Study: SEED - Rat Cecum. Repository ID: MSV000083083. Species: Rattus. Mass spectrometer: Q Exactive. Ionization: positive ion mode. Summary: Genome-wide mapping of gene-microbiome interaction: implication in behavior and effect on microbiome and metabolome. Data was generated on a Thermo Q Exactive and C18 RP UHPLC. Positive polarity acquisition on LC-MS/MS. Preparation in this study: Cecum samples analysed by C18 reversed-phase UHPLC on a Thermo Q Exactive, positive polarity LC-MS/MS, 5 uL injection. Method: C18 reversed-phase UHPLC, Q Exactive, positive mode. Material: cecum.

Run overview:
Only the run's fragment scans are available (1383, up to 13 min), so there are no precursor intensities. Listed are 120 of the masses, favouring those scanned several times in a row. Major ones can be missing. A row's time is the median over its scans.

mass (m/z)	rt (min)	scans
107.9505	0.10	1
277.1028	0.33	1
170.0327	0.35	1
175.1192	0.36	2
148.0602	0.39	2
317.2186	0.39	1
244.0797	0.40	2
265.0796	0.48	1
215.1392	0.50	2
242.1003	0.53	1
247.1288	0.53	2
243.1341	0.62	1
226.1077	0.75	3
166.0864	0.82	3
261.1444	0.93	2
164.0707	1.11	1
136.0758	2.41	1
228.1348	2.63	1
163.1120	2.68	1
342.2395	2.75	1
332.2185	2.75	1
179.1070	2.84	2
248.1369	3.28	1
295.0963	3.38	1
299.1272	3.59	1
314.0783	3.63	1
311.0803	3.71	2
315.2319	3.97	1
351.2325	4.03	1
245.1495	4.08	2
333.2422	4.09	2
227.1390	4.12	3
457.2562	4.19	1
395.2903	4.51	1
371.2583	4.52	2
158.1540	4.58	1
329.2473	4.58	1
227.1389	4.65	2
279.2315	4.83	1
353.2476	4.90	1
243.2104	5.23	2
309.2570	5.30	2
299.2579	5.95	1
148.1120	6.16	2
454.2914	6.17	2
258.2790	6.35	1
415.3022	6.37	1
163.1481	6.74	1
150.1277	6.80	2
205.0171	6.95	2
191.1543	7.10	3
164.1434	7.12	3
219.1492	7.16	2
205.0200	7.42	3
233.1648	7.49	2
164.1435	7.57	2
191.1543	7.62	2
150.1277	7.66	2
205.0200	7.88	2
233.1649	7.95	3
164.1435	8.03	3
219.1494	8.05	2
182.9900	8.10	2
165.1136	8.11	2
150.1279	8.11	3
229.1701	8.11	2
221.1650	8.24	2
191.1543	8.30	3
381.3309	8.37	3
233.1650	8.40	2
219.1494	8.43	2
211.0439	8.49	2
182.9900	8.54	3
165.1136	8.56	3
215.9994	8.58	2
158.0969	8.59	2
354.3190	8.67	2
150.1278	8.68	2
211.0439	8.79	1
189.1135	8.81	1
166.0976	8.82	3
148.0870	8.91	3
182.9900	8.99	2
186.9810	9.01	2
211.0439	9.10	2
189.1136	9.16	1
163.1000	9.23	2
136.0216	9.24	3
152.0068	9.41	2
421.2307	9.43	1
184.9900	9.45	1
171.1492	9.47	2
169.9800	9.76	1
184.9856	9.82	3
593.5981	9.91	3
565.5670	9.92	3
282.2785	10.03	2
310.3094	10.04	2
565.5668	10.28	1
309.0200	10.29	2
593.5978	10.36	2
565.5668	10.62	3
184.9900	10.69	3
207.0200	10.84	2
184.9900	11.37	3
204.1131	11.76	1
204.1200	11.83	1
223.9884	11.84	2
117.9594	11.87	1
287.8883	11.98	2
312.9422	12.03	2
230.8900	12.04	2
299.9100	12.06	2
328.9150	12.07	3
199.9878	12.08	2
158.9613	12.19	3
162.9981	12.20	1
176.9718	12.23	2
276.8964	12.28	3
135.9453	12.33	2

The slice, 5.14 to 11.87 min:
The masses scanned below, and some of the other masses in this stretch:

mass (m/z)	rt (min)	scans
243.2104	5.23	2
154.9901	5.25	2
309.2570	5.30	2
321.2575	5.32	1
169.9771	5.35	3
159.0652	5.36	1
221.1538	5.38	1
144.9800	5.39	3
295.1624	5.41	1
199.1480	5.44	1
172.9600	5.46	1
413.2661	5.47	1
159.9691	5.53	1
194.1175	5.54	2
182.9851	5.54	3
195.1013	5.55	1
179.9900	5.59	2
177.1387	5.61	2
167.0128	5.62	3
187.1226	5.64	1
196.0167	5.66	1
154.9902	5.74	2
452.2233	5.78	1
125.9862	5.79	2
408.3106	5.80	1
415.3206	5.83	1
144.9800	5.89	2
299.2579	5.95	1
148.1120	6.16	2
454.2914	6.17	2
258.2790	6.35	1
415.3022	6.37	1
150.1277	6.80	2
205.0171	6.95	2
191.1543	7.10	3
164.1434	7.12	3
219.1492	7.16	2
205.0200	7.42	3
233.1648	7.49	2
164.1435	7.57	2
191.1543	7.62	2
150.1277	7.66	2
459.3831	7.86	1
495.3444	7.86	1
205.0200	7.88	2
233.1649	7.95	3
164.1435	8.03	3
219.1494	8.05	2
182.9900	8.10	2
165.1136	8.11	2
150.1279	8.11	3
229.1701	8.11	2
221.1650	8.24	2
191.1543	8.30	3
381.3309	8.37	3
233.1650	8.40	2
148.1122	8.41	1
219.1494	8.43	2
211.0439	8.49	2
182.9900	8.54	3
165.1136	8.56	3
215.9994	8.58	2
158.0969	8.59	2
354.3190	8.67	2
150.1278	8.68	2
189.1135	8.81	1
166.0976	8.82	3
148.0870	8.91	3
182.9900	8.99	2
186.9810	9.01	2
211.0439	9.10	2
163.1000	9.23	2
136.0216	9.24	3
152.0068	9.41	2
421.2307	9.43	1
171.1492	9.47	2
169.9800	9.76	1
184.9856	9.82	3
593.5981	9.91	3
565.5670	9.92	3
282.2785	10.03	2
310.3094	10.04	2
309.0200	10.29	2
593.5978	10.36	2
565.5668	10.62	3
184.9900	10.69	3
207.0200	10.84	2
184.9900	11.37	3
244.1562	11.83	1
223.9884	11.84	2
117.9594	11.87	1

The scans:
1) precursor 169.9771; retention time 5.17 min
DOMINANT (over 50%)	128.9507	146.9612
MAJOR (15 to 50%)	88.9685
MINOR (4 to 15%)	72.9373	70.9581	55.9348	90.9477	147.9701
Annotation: Reads as inorganic or metal-containing ion.

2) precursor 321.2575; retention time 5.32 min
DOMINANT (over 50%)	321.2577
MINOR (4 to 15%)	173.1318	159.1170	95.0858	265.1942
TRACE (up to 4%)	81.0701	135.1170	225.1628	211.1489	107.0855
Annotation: Ion formula probably C24H33+. This scan alone may not settle the call.
Possible structures for C24H36O2 [M+H-2H2O]+ (probability):
CC12CCC(O)CC1=CC(O)C1C2CCC2(C)C(C3=CCCC3)CCC12 (0.26)
CC#CC(C)(O)C1CCC2C3CC=C4CC(O)CCC4(C)C3CCC21C (0.05)
CC12CCC(C3=CCCC3)CC1=CC(O)C1C2CCC2(C)C(O)CCC12 (0.05)
C=CCC1(O)CC2C3CC=C4CC(O)CCC4(C)C3CCC2(C)C1=CC (0.03)
not listed (0.61)
Fragment ions:
81.0701 = C6H9+
95.0858 = C7H11+
107.0855 = C8H11+
135.1170 = C10H15+ (C14H18 lost)
159.1170 = C12H15+ (C12H18 lost)
173.1318 = C13H17+ (C11H16 lost)
211.1489 = C16H19+ (C8H14 lost)
225.1628 = C17H21+ (C7H12 lost)
265.1942 = C20H25+ (C4H8 lost)
321.2577 = precursor

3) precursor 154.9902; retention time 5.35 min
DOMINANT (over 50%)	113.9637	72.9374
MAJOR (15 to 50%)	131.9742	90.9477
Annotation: Reads as inorganic or metal-containing ion.

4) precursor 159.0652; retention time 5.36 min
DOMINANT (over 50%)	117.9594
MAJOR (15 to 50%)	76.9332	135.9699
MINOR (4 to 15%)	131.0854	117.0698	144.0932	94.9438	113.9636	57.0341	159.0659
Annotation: Reads as inorganic or metal-containing ion.

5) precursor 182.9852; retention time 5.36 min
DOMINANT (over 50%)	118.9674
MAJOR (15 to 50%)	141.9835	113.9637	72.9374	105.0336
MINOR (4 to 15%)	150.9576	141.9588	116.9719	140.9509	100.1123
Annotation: Reads as inorganic or metal-containing ion.

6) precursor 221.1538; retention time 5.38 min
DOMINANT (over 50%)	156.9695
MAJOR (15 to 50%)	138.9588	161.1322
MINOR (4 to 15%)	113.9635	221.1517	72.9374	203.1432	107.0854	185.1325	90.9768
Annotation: Ion formula probably C14H21O2+. Some main peaks are unassigned, so the spectrum may be mixed.

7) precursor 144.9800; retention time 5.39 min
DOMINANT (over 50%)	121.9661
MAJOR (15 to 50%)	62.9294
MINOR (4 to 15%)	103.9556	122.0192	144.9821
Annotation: Reads as inorganic or metal-containing ion.

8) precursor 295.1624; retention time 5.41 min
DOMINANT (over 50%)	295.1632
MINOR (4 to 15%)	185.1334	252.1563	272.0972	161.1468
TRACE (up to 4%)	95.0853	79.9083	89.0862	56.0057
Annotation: The ion is C13H24N2NaO4+. This scan alone may not settle the call.

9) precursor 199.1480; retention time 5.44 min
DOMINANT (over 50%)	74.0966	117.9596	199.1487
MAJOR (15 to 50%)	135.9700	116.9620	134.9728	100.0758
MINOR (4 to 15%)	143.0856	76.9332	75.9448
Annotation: The ion is C15H19+. This scan alone may not settle the call. Some main peaks are unassigned, so the spectrum may be mixed.

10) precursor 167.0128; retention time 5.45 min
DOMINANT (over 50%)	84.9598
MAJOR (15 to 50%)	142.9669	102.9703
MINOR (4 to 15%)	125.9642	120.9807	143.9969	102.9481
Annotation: Reads as inorganic or metal-containing ion.

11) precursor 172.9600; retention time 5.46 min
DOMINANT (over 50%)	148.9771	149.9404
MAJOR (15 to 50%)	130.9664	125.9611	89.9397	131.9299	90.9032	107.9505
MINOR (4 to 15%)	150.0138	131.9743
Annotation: Reads as inorganic or metal-containing ion.

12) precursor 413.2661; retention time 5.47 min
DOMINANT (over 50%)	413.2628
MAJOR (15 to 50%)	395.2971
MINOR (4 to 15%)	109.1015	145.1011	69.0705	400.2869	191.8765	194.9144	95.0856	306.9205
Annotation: Fragments with one fitting formula: 145.1011 C11H13+, 109.1015 C8H13+, 95.0856 C7H11+, 69.0705 C5H9+. No formula scored well. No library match.

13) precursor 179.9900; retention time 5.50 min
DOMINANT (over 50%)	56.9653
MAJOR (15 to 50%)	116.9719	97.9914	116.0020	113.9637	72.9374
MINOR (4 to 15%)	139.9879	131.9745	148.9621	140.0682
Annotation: Reads as inorganic or metal-containing ion.

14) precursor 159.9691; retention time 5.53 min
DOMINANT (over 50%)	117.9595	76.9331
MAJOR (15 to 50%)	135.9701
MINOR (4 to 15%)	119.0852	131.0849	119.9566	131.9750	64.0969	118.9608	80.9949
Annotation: Reads as inorganic or metal-containing ion.

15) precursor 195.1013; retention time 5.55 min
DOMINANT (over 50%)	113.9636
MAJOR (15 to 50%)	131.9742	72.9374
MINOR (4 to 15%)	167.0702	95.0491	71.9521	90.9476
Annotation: Likely formula C11H14O3 ([M+H]+, ion C11H15O3+). Some main peaks are unassigned, so the spectrum may be mixed.

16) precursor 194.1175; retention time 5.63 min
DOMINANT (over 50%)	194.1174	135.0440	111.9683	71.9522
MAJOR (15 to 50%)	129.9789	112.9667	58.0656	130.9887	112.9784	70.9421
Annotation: Likely formula C11H16NO2 ([M]+, ion C11H16NO2+). Some main peaks are unassigned, so the spectrum may be mixed.

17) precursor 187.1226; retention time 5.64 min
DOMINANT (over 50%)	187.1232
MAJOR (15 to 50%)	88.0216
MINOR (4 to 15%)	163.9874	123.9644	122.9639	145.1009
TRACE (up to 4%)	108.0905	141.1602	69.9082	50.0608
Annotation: Ion formula probably C12H15N2+. This scan alone may not settle the call.

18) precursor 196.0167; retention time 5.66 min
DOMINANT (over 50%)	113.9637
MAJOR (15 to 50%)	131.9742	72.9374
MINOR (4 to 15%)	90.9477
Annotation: Reads as inorganic or metal-containing ion.

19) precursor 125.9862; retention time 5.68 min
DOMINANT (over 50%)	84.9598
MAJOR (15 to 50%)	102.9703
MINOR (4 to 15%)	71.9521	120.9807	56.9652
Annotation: Reads as calcium adduct ion (CaC3H4NO2+).

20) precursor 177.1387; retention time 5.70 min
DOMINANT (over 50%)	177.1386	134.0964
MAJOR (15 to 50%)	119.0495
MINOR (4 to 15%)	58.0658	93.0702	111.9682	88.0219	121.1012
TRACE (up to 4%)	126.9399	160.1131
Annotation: Likely formula C11H16N2 ([M+H]+, ion C11H17N2+).
Possible structures for C11H16N2 [M+H]+ (probability):
1-(3-Methylphenyl)piperazine, Cc1cccc(N2CCNCC2)c1 (0.20)
1-(4-methylphenyl)piperazine, Cc1ccc(N2CCNCC2)cc1 (0.05)
Ortho-Methylphenylpiperazine, Cc1ccccc1N1CCNCC1 (0.03)
1-methyl-3-phenylpiperazine, CN1CCNC(c2ccccc2)C1 (0.03)
not listed (0.69)
Fragment ions:
58.0658 = C3H8N+ (C8H9N lost)
93.0702 = C7H9+ (C4H8N2 lost)
121.1012 = C9H13+ (C2H4N2 lost)
134.0964 = C9H12N+ (C2H5N lost)
160.1131 = C11H14N+ (NH3 lost)
177.1386 = precursor

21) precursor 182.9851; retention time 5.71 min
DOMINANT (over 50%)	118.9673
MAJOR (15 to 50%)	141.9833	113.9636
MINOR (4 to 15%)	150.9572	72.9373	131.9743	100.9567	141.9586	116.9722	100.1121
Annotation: Reads as inorganic or metal-containing ion.

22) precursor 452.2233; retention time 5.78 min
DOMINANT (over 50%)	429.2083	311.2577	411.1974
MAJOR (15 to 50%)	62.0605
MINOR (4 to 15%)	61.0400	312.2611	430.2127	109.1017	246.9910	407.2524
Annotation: Fragments with one fitting formula: 109.1017 C8H13+, 62.0605 C2H8NO+. No formula scored well. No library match.

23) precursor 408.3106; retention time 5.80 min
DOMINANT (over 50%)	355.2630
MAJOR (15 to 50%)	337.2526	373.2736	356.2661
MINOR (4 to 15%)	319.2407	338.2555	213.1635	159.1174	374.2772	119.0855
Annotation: [M+NH4]+ of C24H38O4; a weak lead is 7alpha-hydroxy-3-oxo-5beta-cholan-24-oate, CC(CCC(=O)O)C1CCC2C3C(O)CC4CC(=O)CCC4(C)C3CCC12C or something close to it. Class: Steroids and steroid derivatives.
Possible structures for C24H38O4 [M+NH4]+ (probability):
7alpha-hydroxy-3-oxo-5beta-cholan-24-oate, CC(CCC(=O)O)C1CCC2C3C(O)CC4CC(=O)CCC4(C)C3CCC12C (0.41)
12alpha-hydroxy-3-oxo-5beta-cholan-24-oate, CC(CCC(=O)O)C1CCC2C3CCC4CC(=O)CCC4(C)C3CC(O)C12C (0.24)
3beta-Hydroxy-11-oxo-5beta-cholan-24-oic Acid, CC(CCC(=O)O)C1CCC2C3CCC4CC(O)CCC4(C)C3C(=O)CC12C (0.06)
CC(CCC(=O)O)C1CCC2C3CC(=O)C4CC(O)CCC4(C)C3CCC12C (0.05)
not listed (0.24)
Fragment ions:
119.0855 = C9H11+
159.1174 = C12H15+
213.1635 = C16H21+
337.2526 = C24H33O+
355.2630 = C24H35O2+ (2 H2O + NH3 lost)
373.2736 = C24H37O3+ (H2O + NH3 lost)

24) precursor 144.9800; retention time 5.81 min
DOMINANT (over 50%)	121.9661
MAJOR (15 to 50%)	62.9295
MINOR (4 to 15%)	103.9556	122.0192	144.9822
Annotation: Reads as inorganic or metal-containing ion. This scan alone may not settle the call.

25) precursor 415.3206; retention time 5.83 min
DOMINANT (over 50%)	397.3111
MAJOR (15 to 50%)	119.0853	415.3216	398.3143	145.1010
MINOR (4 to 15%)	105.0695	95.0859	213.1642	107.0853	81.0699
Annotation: [M+H-2H2O]+ of C27H46O5; a weak lead is trihydroxycholestanoic acid, CC(CCCC(C)C1CCC2C3C(O)CC4CC(O)CCC4(C)C3CC(O)C12C)C(=O)O or something close to it. Class: Steroids and steroid derivatives.
Possible structures for C27H46O5 [M+H-2H2O]+ (probability):
trihydroxycholestanoic acid, CC(CCCC(C)C1CCC2C3C(O)CC4CC(O)CCC4(C)C3CC(O)C12C)C(=O)O (0.16)
CCC1C(O)C2C(CC(O)C3(C)C(C(C)CC(C)C(=O)O)CCC23)C2(C)CCC(O)CC12 (0.03)
not listed (0.81)
Fragment ions:
81.0699 = C6H9+
95.0859 = C7H11+
105.0695 = C8H9+
107.0853 = C8H11+
119.0853 = C9H11+
145.1010 = C11H13+
213.1642 = C16H21+
397.3111 = C27H41O2+ (H2O lost)
415.3216 = precursor

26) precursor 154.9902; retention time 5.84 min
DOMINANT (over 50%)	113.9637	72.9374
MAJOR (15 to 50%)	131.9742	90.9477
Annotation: Reads as inorganic or metal-containing ion.

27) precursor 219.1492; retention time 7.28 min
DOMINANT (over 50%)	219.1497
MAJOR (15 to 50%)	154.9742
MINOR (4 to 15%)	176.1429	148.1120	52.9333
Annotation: The ion is C13H19N2O+. This scan alone may not settle the call.

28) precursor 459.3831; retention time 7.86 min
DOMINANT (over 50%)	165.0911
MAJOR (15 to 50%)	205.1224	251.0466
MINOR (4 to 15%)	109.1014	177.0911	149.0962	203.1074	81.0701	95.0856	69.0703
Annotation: Likely formula C30H50O3 ([M+H]+, ion C30H51O3+). Class: Prenol lipids.
Possible structures for C30H50O3 [M+H]+ (probability):
CC(=O)C(C)CCCC(C)CCCC(C)CCCC1(C)CCc2c(C)c(O)c(C)c(C)c2O1 (0.12)
not listed (0.88)
Fragment ions:
69.0703 = C5H9+
81.0701 = C6H9+
95.0856 = C7H11+
109.1014 = C8H13+
149.0962 = C10H13O+
165.0911 = C10H13O2+
177.0911 = C11H13O2+
203.1074 = C13H15O2+
205.1224 = C13H17O2+

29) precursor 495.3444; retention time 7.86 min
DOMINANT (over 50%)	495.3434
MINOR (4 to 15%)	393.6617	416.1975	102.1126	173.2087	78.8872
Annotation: The ion is C30H48NaO4+. Another ion of the same compound would help confirm this.

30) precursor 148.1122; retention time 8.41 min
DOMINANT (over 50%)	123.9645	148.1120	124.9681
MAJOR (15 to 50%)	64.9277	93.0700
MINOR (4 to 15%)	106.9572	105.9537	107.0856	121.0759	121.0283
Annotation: Ion formula probably C10H14N+. This scan alone may not settle the call.

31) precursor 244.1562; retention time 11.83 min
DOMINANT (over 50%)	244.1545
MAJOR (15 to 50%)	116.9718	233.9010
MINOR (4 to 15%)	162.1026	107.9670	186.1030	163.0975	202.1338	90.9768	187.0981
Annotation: Ion formula probably C13H18N5+. Another ion of the same compound would help confirm this.

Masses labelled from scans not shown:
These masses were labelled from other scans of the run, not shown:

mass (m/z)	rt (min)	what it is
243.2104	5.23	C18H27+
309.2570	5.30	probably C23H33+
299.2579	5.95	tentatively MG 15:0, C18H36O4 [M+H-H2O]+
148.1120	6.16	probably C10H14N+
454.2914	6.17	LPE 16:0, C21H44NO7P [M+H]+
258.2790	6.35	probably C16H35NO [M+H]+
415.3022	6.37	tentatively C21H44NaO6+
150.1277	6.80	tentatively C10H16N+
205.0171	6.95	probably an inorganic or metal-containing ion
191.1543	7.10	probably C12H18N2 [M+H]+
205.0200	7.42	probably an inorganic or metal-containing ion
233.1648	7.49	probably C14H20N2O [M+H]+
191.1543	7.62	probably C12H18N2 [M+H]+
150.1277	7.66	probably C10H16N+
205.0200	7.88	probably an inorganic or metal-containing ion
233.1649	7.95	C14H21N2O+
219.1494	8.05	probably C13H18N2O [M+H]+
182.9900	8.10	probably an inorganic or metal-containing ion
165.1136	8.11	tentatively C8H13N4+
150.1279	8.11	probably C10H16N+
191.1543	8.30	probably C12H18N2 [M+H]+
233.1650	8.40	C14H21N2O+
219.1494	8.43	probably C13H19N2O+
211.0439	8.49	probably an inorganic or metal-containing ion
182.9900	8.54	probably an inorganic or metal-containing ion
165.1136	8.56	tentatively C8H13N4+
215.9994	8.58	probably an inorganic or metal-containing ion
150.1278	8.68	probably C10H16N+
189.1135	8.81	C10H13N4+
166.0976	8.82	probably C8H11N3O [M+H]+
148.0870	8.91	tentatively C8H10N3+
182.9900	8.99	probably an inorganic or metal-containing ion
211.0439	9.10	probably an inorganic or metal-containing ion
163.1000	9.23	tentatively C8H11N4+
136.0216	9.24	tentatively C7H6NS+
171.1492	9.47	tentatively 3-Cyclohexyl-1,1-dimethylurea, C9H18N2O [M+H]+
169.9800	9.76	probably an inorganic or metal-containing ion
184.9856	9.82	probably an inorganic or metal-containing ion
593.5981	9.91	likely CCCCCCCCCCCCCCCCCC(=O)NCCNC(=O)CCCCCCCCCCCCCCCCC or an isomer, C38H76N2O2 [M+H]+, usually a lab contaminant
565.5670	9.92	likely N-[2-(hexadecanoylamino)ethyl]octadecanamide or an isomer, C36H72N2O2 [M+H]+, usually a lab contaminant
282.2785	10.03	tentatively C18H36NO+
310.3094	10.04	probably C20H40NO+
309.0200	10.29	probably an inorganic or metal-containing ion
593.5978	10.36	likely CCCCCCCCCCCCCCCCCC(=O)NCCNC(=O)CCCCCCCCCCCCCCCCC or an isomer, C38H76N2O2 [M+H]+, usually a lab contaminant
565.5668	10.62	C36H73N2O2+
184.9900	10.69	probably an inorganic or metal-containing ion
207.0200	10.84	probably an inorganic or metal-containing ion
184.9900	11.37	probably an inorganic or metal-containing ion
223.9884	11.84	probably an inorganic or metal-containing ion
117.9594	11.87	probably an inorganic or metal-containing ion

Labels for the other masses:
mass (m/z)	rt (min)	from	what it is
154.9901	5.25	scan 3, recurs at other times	probably an inorganic or metal-containing ion (perhaps background, or a peak's tail)
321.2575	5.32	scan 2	tentatively C24H33+
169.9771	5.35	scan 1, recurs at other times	probably an inorganic or metal-containing ion (perhaps background, or a peak's tail)
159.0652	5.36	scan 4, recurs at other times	probably an inorganic or metal-containing ion (perhaps background, or a peak's tail)
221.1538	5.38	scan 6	tentatively C14H21O2+ (the spectrum may be mixed)
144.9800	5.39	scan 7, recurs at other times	probably an inorganic or metal-containing ion (perhaps background, or a peak's tail)
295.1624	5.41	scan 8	probably C13H24N2NaO4+
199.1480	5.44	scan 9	probably C15H19+ (the spectrum may be mixed)
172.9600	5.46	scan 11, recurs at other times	probably an inorganic or metal-containing ion (perhaps background, or a peak's tail)
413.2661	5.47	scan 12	unlabelled
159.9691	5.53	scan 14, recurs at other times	probably an inorganic or metal-containing ion (perhaps background, or a peak's tail)
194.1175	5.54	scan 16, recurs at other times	probably C11H16NO2 [M]+ (the spectrum may be mixed) (perhaps background, or a peak's tail)
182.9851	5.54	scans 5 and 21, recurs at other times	probably an inorganic or metal-containing ion (perhaps background, or a peak's tail)
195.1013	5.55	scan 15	probably C11H14O3 [M+H]+ (the spectrum may be mixed)
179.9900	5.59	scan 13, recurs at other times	probably an inorganic or metal-containing ion (perhaps background, or a peak's tail)
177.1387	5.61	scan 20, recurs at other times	probably C11H16N2 [M+H]+ (perhaps background, or a peak's tail)
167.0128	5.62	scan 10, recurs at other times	probably an inorganic or metal-containing ion (perhaps background, or a peak's tail)
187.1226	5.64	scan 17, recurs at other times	tentatively C12H15N2+ (perhaps background, or a peak's tail)
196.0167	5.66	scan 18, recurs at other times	probably an inorganic or metal-containing ion (perhaps background, or a peak's tail)
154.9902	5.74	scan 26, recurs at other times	probably an inorganic or metal-containing ion (perhaps background, or a peak's tail)
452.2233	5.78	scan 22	unlabelled
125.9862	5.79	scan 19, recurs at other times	probably a calcium adduct ion (perhaps background, or a peak's tail)
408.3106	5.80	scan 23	tentatively 7alpha-hydroxy-3-oxo-5beta-cholan-24-oate or an isomer, C24H38O4 [M+NH4]+
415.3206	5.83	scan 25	tentatively trihydroxycholestanoic acid or an isomer, C27H46O5 [M+H-2H2O]+
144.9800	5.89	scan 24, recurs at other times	probably an inorganic or metal-containing ion (perhaps background, or a peak's tail)
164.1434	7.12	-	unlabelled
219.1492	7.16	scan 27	probably C13H19N2O+
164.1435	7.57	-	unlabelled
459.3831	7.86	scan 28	probably C30H50O3 [M+H]+
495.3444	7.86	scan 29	probably C30H48NaO4+
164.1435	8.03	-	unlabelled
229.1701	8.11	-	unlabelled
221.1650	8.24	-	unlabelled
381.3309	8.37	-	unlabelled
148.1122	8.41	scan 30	tentatively C10H14N+
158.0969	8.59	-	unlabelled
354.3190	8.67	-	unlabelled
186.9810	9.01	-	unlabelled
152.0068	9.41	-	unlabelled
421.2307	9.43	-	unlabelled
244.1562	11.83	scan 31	tentatively C13H18N5+